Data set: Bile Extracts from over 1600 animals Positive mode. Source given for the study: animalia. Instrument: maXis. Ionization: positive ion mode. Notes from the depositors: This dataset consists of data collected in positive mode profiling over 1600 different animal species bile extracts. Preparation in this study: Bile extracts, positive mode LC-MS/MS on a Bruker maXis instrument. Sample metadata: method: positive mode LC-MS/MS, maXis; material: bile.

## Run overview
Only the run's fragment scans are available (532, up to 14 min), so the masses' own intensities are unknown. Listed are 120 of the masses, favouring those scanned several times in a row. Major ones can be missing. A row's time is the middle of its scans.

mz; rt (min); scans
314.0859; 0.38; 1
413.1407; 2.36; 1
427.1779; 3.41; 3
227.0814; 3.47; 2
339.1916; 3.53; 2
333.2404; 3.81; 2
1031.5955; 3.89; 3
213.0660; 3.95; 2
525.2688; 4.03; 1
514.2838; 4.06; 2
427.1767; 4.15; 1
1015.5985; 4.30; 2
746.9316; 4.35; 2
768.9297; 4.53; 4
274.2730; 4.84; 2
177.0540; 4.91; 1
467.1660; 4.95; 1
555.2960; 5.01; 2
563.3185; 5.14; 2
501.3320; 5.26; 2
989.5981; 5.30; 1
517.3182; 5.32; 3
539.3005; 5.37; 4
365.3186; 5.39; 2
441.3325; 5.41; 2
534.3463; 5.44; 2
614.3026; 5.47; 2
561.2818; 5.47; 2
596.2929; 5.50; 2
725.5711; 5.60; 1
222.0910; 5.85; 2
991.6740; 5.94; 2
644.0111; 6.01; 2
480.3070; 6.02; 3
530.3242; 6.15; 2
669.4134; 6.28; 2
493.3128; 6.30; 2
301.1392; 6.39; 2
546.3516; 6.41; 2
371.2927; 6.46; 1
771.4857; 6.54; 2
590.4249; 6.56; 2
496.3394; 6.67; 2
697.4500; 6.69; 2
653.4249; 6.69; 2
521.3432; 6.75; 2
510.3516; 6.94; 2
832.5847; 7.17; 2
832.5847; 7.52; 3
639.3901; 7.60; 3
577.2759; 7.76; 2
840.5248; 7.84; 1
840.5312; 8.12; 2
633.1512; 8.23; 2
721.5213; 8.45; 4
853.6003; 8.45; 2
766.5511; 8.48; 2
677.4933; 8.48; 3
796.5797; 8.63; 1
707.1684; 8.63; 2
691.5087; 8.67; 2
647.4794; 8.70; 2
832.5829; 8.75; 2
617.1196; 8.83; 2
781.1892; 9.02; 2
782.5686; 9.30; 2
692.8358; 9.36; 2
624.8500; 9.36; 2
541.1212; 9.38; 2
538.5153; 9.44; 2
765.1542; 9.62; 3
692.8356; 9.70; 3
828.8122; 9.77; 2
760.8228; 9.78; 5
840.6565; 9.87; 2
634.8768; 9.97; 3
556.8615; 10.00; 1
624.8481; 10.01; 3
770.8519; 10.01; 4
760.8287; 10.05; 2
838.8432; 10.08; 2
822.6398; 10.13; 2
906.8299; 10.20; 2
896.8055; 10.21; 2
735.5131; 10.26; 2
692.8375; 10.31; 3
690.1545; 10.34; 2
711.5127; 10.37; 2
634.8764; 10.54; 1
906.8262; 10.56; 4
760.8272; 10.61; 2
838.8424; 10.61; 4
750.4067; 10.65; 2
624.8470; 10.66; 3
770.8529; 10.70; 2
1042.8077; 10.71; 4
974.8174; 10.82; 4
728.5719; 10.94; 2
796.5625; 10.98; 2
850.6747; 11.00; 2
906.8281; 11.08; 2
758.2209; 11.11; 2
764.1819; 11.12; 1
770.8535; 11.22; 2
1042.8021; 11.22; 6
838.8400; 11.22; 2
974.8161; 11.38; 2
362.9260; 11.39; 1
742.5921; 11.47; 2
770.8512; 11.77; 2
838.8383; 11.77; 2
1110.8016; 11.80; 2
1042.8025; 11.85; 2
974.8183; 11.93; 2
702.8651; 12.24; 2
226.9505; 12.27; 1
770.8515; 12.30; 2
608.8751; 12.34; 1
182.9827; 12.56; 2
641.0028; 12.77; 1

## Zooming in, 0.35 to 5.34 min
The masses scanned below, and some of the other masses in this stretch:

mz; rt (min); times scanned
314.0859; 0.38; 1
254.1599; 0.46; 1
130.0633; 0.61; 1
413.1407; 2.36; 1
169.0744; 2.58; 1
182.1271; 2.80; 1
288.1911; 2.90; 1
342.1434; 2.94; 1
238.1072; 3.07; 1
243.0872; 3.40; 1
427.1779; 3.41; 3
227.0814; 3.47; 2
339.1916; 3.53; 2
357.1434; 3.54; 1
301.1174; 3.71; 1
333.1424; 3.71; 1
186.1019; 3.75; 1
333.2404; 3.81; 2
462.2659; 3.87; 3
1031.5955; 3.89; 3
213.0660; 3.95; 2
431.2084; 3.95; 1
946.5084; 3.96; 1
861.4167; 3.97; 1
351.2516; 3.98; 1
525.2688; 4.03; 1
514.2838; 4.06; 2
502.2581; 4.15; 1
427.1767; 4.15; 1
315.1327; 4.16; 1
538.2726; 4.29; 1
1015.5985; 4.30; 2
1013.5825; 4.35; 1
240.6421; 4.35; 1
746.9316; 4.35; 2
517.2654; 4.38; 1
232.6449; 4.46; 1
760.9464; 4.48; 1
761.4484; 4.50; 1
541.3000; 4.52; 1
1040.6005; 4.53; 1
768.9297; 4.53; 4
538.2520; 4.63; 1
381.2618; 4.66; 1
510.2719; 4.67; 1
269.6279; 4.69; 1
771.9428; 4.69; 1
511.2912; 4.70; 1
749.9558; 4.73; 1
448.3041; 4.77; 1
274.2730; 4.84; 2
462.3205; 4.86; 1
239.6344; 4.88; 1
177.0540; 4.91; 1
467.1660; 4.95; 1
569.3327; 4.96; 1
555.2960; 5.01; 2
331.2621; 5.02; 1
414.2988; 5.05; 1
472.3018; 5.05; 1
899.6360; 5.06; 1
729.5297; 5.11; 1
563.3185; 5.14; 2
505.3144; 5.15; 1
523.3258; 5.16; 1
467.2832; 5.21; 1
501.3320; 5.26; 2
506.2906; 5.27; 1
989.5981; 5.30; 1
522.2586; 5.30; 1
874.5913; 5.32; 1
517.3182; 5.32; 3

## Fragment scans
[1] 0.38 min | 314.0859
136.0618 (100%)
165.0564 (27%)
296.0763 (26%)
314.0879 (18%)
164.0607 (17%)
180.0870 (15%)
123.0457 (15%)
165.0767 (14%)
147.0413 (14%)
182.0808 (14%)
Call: [M+Na]+ of C12H13N5O4; best candidate, uncertain: Toyocamycin, N#Cc1cn(C2OC(CO)C(O)C2O)c2ncnc(N)c12.
Chance of each structure for C12H13N5O4 [M+Na]+: Toyocamycin, N#Cc1cn(C2OC(CO)C(O)C2O)c2ncnc(N)c12, p=0.58 | 1,N(6)-ethenoadenosine, OCC1OC(n2cnc3c2ncn2ccnc32)C(O)C1O, p=0.10 | not listed, p=0.32
Peak formulas, by exact mass: 314.0879 C12H13N5NaO4+ precursor | 296.0763 C12H11N5NaO3+ (loss of H2O) | 182.0808 C9H12NO3+ (loss of C3HN4NaO) | 180.0870 C7H10N5O+ (loss of C5H3NaO3) | 165.0767 C7H9N4O+ (loss of C5H4NNaO3) | 147.0413 C7H8NaO2+ (loss of C5H5N5O2) | 136.0618 C5H6N5+ (loss of C7H7NaO4)

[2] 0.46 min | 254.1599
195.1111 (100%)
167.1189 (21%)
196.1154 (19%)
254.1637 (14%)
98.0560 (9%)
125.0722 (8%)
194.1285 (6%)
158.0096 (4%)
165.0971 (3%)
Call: [M+H]+ of C11H19N5O2; a weak lead is Verpacamide A, NC(N)=NCCCC1NC(=O)C2CCCN2C1=O or something close to it. A better scan would help confirm this.
Peak formulas, by exact mass: 195.1111 C10H15N2O2+ (loss of CH5N3) | 194.1285 C10H16N3O+ (loss of CH4N2O)

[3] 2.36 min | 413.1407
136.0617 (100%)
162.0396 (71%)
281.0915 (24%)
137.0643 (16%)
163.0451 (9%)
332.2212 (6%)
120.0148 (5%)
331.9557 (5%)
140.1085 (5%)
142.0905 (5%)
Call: Likely N6-Threonylcarbamoyladenosine, CC(O)C(NC(=O)Nc1ncnc2c1ncn2C1OC(CO)C(O)C1O)C(=O)O (C15H20N6O8, [M+H]+). Class: Purine nucleosides.
Chance of each structure for C15H20N6O8 [M+H]+: N6-Threonylcarbamoyladenosine, CC(O)C(NC(=O)Nc1ncnc2c1ncn2C1OC(CO)C(O)C1O)C(=O)O, p=0.73 | not listed, p=0.27
Peak formulas, by exact mass: 136.0617 C5H6N5+ protonated adenine

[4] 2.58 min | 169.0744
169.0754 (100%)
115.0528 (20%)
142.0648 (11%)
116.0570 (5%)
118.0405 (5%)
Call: [M+H]+ of C11H8N2; best candidate, uncertain: Norharman, c1ccc2c(c1)[nH]c1cnccc12.
Chance of each structure for C11H8N2 [M+H]+: Norharman, c1ccc2c(c1)[nH]c1cnccc12, p=0.52 | 5-Carboline, c1ccc2c(c1)[nH]c1ccncc12, p=0.04 | not listed, p=0.44
Peak formulas, by exact mass: 169.0754 C11H9N2+ precursor | 142.0648 C10H8N+ (loss of HCN) | 115.0528 C9H7+ (loss of C2H2N2)

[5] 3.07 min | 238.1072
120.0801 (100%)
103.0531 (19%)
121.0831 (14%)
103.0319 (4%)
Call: Likely formula C12H15NO4 ([M+H]+, ion C12H16NO4+). A better scan would help confirm this.
Chance of each structure for C12H15NO4 [M+H]+: N-lactoyl-phenylalanine, CC(O)C(=O)NC(Cc1ccccc1)C(=O)O, p=0.19 | not listed, p=0.81
Peak formulas, by exact mass: 120.0801 C8H10N+ (loss of C4H6O4) | 103.0531 C8H7+ (loss of C4H9NO4)

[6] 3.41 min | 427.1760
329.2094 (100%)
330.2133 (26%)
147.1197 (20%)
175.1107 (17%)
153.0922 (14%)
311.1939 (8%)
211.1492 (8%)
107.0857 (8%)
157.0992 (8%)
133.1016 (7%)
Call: Likely formula C21H30O7S ([M+H]+, ion C21H31O7S+).
Peak formulas, by exact mass: 329.2094 C21H29O3+ (loss of H2O4S) | 211.1492 C13H23S+ | 175.1107 C12H15O+ | 157.0992 C12H13+ | 147.1197 C8H19S+ | 133.1016 C10H13+ | 107.0857 C8H11+

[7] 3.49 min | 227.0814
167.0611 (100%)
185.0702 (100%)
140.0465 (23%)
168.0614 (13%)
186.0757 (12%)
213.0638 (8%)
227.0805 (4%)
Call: Ion formula C13H11N2O2+; adduct and structure open. A better scan would help confirm this.

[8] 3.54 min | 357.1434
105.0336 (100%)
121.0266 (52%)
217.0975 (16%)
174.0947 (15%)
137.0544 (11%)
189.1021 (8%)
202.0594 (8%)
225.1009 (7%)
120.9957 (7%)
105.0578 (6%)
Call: Likely formula C19H20N2O5 ([M+H]+, ion C19H21N2O5+).
Peak formulas, by exact mass: 225.1009 C14H13N2O+ (loss of C5H8O4) | 217.0975 C12H13N2O2+ (loss of C7H8O3) | 189.1021 C11H13N2O+ (loss of C8H8O4) | 137.0544 C3H9N2O4+ | 121.0266 C7H5O2+ | 105.0336 C7H5O+

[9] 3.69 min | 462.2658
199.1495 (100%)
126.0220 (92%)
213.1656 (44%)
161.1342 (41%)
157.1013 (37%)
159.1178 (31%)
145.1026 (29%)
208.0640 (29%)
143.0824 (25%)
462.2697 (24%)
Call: Ion formula probably C26H40NO4S+.
Peak formulas, by exact mass: 462.2697 C26H40NO4S+ precursor | 213.1656 C13H25S+ | 208.0640 C7H14NO4S+ | 199.1495 C12H23S+ | 161.1342 C9H21S+ | 157.1013 C12H13+ | 145.1026 C8H17S+ | 126.0220 C2H8NO3S+

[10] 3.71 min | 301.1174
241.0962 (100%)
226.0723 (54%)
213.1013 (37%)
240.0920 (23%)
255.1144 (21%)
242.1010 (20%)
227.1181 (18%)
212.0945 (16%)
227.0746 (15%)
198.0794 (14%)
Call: Likely formula C16H16N2O4 ([M+H]+, ion C16H17N2O4+).
Peak formulas, by exact mass: 241.0962 C14H13N2O2+ (loss of C2H4O2) | 227.1181 C14H15N2O+ (loss of C2H2O3) | 213.1013 C13H13N2O+ (loss of C3H4O3)

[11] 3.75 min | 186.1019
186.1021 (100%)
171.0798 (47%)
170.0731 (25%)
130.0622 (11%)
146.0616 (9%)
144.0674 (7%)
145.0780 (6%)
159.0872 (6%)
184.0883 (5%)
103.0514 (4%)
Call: Ion formula probably C11H12N3+. This spectrum alone may not be enough to confirm it.

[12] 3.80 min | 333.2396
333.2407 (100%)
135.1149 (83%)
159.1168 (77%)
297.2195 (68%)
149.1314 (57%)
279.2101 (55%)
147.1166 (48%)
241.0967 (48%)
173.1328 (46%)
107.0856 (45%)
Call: Ion formula probably C21H33O3+. A better scan would help confirm this.

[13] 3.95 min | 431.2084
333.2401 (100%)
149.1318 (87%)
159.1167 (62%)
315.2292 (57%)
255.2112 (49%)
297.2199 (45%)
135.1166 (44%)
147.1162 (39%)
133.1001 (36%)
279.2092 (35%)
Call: Likely formula C21H34O7S ([M+H]+, ion C21H35O7S+).
Peak formulas, by exact mass: 333.2401 C21H33O3+ (loss of H2O4S) | 159.1167 C12H15+ | 149.1318 C11H17+ | 147.1162 C11H15+ | 135.1166 C10H15+ | 133.1001 C10H13+

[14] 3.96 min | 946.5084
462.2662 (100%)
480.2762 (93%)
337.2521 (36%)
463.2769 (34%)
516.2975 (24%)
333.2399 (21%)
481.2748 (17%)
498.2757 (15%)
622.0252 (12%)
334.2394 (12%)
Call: Ion formula probably C47H77O19+. What was isolated is the M+1 isotope of that ion.

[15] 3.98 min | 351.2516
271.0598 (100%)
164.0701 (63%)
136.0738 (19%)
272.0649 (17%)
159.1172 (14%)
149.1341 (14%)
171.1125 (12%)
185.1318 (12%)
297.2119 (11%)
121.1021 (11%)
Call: Likely formula C21H34O4 ([M+H]+, ion C21H35O4+). Some main peaks are unassigned, so the spectrum may be mixed.

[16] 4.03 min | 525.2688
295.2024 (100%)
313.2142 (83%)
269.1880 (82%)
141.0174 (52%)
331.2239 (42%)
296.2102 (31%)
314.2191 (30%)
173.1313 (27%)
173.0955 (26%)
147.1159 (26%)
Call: Ion formula probably C27H41O10+.
Peak formulas, by exact mass: 331.2239 C21H31O3+ (loss of C6H10O7) | 313.2142 C21H29O2+ | 295.2024 C21H27O+ | 269.1880 C19H25O+ | 173.1313 C13H17+ | 173.0955 C12H13O+ | 147.1159 C11H15+ | 141.0174 C6H5O4+

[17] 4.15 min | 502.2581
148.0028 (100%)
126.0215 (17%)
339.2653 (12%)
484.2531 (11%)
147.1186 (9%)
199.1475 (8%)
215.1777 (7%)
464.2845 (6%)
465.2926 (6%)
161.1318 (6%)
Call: Ion formula probably C26H41NNaO5S+. Another ion of the same compound would help confirm this.
Peak formulas, by exact mass: 199.1475 C15H19+ | 161.1318 C12H17+ | 147.1186 C8H19S+ | 126.0215 C2H8NO3S+

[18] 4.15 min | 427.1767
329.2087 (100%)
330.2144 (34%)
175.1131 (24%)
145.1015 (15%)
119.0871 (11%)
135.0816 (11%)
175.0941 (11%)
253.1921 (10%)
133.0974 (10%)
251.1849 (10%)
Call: By mass alone: 145.1015 C11H13+.

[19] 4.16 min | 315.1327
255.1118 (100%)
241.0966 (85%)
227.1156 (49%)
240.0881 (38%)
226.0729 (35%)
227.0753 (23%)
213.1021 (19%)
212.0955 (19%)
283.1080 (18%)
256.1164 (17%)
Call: Likely formula C17H18N2O4 ([M+H]+, ion C17H19N2O4+).
Peak formulas, by exact mass: 283.1080 C16H15N2O3+ (loss of CH4O) | 255.1118 C15H15N2O2+ (loss of C2H4O2) | 241.0966 C14H13N2O2+ (loss of C3H6O2) | 227.1156 C14H15N2O+ (loss of C3H4O3) | 213.1021 C13H13N2O+ (loss of C4H6O3)

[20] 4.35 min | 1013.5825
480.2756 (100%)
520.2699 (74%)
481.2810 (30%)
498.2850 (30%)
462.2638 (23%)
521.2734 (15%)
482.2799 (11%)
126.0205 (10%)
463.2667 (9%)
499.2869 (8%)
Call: Ion formula probably C52H89N2O13S2+. Another ion of the same compound would help confirm this.

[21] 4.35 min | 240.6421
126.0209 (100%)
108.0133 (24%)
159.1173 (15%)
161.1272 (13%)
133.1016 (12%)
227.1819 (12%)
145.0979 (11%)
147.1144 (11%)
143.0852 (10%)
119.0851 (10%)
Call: Unknown.

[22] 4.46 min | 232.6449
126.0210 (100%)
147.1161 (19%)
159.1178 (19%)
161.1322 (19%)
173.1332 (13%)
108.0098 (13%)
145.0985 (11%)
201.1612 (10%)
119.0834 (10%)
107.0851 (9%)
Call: No annotation.

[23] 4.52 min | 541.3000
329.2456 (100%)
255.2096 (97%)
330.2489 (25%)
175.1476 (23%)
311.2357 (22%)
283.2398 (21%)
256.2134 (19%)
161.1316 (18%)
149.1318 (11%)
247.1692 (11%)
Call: Likely formula C28H44O10 ([M+H]+, ion C28H45O10+). Class: Steroids and steroid derivatives.
Peak formulas, by exact mass: 329.2456 C22H33O2+ | 311.2357 C22H31O+ | 283.2398 C21H31+ | 255.2096 C19H27+ | 247.1692 C16H23O2+ | 175.1476 C13H19+ | 161.1316 C12H17+ | 149.1318 C11H17+

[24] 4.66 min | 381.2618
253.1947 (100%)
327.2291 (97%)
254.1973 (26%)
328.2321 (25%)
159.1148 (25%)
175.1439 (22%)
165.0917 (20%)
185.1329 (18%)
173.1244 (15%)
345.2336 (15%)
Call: Likely formula C22H36O5 ([M+H]+, ion C22H37O5+).
Chance of each structure for C22H36O5 [M+H]+: Bisnorcholic acid, CC(C(=O)O)C1CCC2C3C(O)CC4CC(O)CCC4(C)C3CC(O)C12C, p=0.15 | Dinorhyocholic acid, CC(C(=O)O)C1CCC2C3C(O)C(O)C4CC(O)CCC4(C)C3CCC12C, p=0.11 | Dinoravicholic acid, CC(C(=O)O)C1C(O)CC2C3C(O)CC4CC(O)CCC4(C)C3CCC21C, p=0.10 | not listed, p=0.64
Peak formulas, by exact mass: 327.2291 C22H31O2+ (loss of 3 H2O) | 253.1947 C19H25+ | 185.1329 C14H17+ | 159.1148 C12H15+

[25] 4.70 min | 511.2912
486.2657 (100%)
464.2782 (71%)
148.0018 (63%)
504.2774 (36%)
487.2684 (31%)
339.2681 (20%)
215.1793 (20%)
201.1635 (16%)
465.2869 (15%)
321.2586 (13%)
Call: Mass differences fit CH2O2 to 465.2869.

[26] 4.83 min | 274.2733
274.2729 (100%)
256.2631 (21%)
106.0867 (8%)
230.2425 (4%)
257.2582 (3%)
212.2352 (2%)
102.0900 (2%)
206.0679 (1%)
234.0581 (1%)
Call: Likely formula C16H35NO2 ([M+H]+, ion C16H36NO2+). A better scan would help confirm this.
Peak formulas, by exact mass: 274.2729 C16H36NO2+ precursor | 256.2631 C16H34NO+ (loss of H2O) | 212.2352 C14H30N+ (loss of C2H6O2) | 106.0867 C4H12NO2+ (loss of C12H24) | 102.0900 C5H12NO+ (loss of C11H24O)

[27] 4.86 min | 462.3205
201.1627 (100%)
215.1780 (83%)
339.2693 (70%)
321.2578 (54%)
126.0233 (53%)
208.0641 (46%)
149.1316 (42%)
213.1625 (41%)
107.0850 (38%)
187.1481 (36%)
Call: Likely formula C27H45NO6 ([M+H-H2O]+, ion C27H44NO5+).
Chance of each structure: Ser-DCA, CC(CCC(=O)NC(CO)C(=O)O)C1CCC2C3CCC4CC(O)CCC4(C)C3CC(O)C12C as [M+H-H2O]+, p=0.26 | CC(CCC(=O)NC(CO)C(=O)O)C1CCC2C3CC=C4CC(O)CCC4(C)C3CCC12C as [M+H]+, p=0.04 | CC(CCC(=O)OCC(N)C(=O)O)C1CCC2C3C(O)CC4CC(O)CCC4(C)C3CCC12C as [M+H-H2O]+, p=0.03 | not listed, p=0.67
Peak formulas, by exact mass: 339.2693 C24H35O+ (loss of C3H9NO4) | 321.2578 C24H33+ | 215.1780 C16H23+ | 213.1625 C16H21+ | 201.1627 C15H21+ | 187.1481 C14H19+ | 149.1316 C11H17+ | 107.0850 C8H11+

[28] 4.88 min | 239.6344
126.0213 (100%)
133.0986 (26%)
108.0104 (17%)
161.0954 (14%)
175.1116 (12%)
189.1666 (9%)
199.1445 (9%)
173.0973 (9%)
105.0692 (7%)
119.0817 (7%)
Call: Not annotated.

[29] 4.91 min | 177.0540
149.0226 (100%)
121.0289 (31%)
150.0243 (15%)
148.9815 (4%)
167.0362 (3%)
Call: [M+H-H2O]+ of C10H10O4; best candidate, uncertain: Monoethyl phthalate, CCOC(=O)c1ccccc1C(=O)O.
Chance of each structure for C10H10O4 [M+H-H2O]+: Monoethyl phthalate, CCOC(=O)c1ccccc1C(=O)O, p=0.60 | not listed, p=0.40
Peak formulas, by exact mass: 149.0226 C8H5O3+ (loss of C2H4) | 121.0289 C7H5O2+ (loss of C3H4O)

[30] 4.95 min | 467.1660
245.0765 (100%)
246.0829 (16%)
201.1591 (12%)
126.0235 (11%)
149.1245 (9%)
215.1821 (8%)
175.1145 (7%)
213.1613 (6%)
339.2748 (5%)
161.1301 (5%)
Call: Ion formula probably C24H28NaO8+.
Peak formulas, by exact mass: 245.0765 C12H14NaO4+

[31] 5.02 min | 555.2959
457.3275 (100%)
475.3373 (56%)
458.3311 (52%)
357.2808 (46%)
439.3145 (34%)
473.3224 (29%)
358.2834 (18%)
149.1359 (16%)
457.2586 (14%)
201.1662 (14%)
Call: Ion formula probably C27H48NaO8S+.
Peak formulas, by exact mass: 475.3373 C27H48NaO5+ (loss of SO3) | 473.3224 C27H46NaO5+ (loss of H2O3S) | 457.3275 C27H46NaO4+ (loss of H2O4S) | 357.2808 C21H41O2S+ (loss of C6H7NaO6) | 201.1662 C12H25S+

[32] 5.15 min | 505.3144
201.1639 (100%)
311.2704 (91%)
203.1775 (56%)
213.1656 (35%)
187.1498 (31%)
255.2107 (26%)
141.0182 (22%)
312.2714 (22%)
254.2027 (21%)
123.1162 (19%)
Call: Ion formula probably C29H45O7+.
Peak formulas, by exact mass: 311.2704 C23H35+ (loss of C6H10O7) | 255.2107 C19H27+ | 203.1775 C15H23+ | 201.1639 C15H21+ | 141.0182 C6H5O4+ | 123.1162 C9H15+

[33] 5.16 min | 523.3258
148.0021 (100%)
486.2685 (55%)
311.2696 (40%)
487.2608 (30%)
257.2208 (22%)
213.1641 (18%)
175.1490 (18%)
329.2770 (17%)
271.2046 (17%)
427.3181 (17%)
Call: Ion formula probably C29H48NO5S+. What was isolated is the M+1 isotope of that ion.

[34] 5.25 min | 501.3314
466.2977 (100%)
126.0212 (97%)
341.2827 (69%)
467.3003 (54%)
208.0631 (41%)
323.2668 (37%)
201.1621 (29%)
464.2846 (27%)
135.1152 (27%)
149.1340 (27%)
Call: Taurolithocholic acid, CC(CCC(=O)NCCS(=O)(=O)O)C1CCC2C3CCC4CC(O)CCC4(C)C3CCC12C or a close isomer (C26H45NO5S, [M+NH4]+).
Chance of each structure for C26H45NO5S [M+NH4]+: Taurolithocholic acid, CC(CCC(=O)NCCS(=O)(=O)O)C1CCC2C3CCC4CC(O)CCC4(C)C3CCC12C, p=0.41 | CC(CCC(=O)NCCS(=O)(=O)O)C1CCC2C3CCC4CC(O)CCC4(C)C3CC(C)C12, p=0.03 | not listed, p=0.56
Peak formulas, by exact mass: 466.2977 C26H44NO4S+ (loss of H2O + NH3) | 341.2827 C24H37O+ | 323.2668 C19H35N2O2+ (loss of C7H14O3S) | 208.0631 C7H14NO4S+ | 201.1621 C15H21+ | 135.1152 C10H15+ | 126.0212 C2H8NO3S+

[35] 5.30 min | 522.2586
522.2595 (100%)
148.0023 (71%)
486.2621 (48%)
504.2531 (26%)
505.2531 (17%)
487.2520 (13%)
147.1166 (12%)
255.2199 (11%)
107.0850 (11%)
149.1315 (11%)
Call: Appears at about the same time as scan 34, and together they fit one molecule, C26H45NO5S, as [M+NH4]+ there and [M+K]+ here. Without that clue: By mass alone: 149.1315 C11H17+, 147.1166 C11H15+, 107.0850 C8H11+.

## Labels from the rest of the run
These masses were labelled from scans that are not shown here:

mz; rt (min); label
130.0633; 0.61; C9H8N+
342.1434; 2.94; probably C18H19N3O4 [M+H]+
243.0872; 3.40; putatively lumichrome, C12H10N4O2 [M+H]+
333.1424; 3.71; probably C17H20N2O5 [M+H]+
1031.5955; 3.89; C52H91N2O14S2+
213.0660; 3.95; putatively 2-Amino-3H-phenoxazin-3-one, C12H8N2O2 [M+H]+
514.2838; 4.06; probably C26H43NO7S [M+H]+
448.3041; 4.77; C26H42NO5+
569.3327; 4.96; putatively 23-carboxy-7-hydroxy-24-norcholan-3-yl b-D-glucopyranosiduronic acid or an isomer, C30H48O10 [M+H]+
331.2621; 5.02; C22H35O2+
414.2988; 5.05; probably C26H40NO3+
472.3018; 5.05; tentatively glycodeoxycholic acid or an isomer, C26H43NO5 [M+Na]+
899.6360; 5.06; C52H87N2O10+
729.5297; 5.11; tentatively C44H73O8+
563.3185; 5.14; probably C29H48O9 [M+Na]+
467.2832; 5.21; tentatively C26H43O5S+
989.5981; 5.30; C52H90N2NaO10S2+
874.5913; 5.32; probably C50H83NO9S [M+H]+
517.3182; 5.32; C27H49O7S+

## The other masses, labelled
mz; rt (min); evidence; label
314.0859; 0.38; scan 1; tentatively Toyocamycin, C12H13N5O4 [M+Na]+
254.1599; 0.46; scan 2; tentatively Verpacamide A or an isomer, C11H19N5O2 [M+H]+
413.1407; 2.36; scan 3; likely N6-Threonylcarbamoyladenosine, C15H20N6O8 [M+H]+
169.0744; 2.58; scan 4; tentatively Norharman, C11H8N2 [M+H]+
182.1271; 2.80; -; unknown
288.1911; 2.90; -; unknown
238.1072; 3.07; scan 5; probably C12H15NO4 [M+H]+
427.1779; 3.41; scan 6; probably C21H30O7S [M+H]+
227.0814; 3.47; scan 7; probably C13H11N2O2+
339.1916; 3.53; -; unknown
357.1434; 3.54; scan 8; probably C19H20N2O5 [M+H]+
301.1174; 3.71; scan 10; probably C16H16N2O4 [M+H]+
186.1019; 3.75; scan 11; tentatively C11H12N3+
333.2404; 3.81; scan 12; tentatively C21H33O3+
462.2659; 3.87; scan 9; tentatively C26H40NO4S+
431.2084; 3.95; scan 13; probably C21H34O7S [M+H]+
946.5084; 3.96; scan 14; perhaps an isotope peak of C47H77O19+
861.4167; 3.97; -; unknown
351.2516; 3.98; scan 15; probably C21H34O4 [M+H]+ (the spectrum may be mixed)
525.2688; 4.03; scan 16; tentatively C27H41O10+
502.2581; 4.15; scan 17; tentatively C26H41NNaO5S+
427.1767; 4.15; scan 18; unknown
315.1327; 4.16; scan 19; probably C17H18N2O4 [M+H]+
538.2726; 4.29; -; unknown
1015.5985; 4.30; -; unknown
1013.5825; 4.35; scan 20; tentatively C52H89N2O13S2+
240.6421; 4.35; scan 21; unknown
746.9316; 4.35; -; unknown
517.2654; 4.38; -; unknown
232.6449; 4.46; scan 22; unknown
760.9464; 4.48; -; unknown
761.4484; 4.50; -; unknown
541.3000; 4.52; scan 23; probably C28H44O10 [M+H]+
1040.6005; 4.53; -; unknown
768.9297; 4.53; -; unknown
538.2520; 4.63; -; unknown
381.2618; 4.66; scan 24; probably C22H36O5 [M+H]+
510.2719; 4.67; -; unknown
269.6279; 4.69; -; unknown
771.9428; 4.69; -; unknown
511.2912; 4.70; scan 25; unknown
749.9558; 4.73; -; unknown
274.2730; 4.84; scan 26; probably C16H35NO2 [M+H]+
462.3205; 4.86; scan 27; probably C27H45NO6 [M+H-H2O]+
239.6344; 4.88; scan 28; unknown
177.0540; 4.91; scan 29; tentatively Monoethyl phthalate, C10H10O4 [M+H-H2O]+, usually a lab contaminant
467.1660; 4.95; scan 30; tentatively C24H28NaO8+
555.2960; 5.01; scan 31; tentatively C27H48NaO8S+
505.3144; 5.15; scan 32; tentatively C29H45O7+
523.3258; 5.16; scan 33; perhaps an isotope peak of C29H48NO5S+
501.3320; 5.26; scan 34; Taurolithocholic acid or an isomer, C26H45NO5S [M+NH4]+
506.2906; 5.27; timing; probably [M+Na]+ of the molecule that gives 501.3320 (Taurolithocholic acid or an isomer)
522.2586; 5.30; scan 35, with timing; probably [M+K]+ of the molecule that gives 501.3320 (Taurolithocholic acid or an isomer)

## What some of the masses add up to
- At 5.26 min, 3 masses probably come from one molecule, Taurolithocholic acid or an isomer (C26H45NO5S): 501.3320 [M+NH4]+, 506.2906 [M+Na]+ and 522.2586 [M+K]+.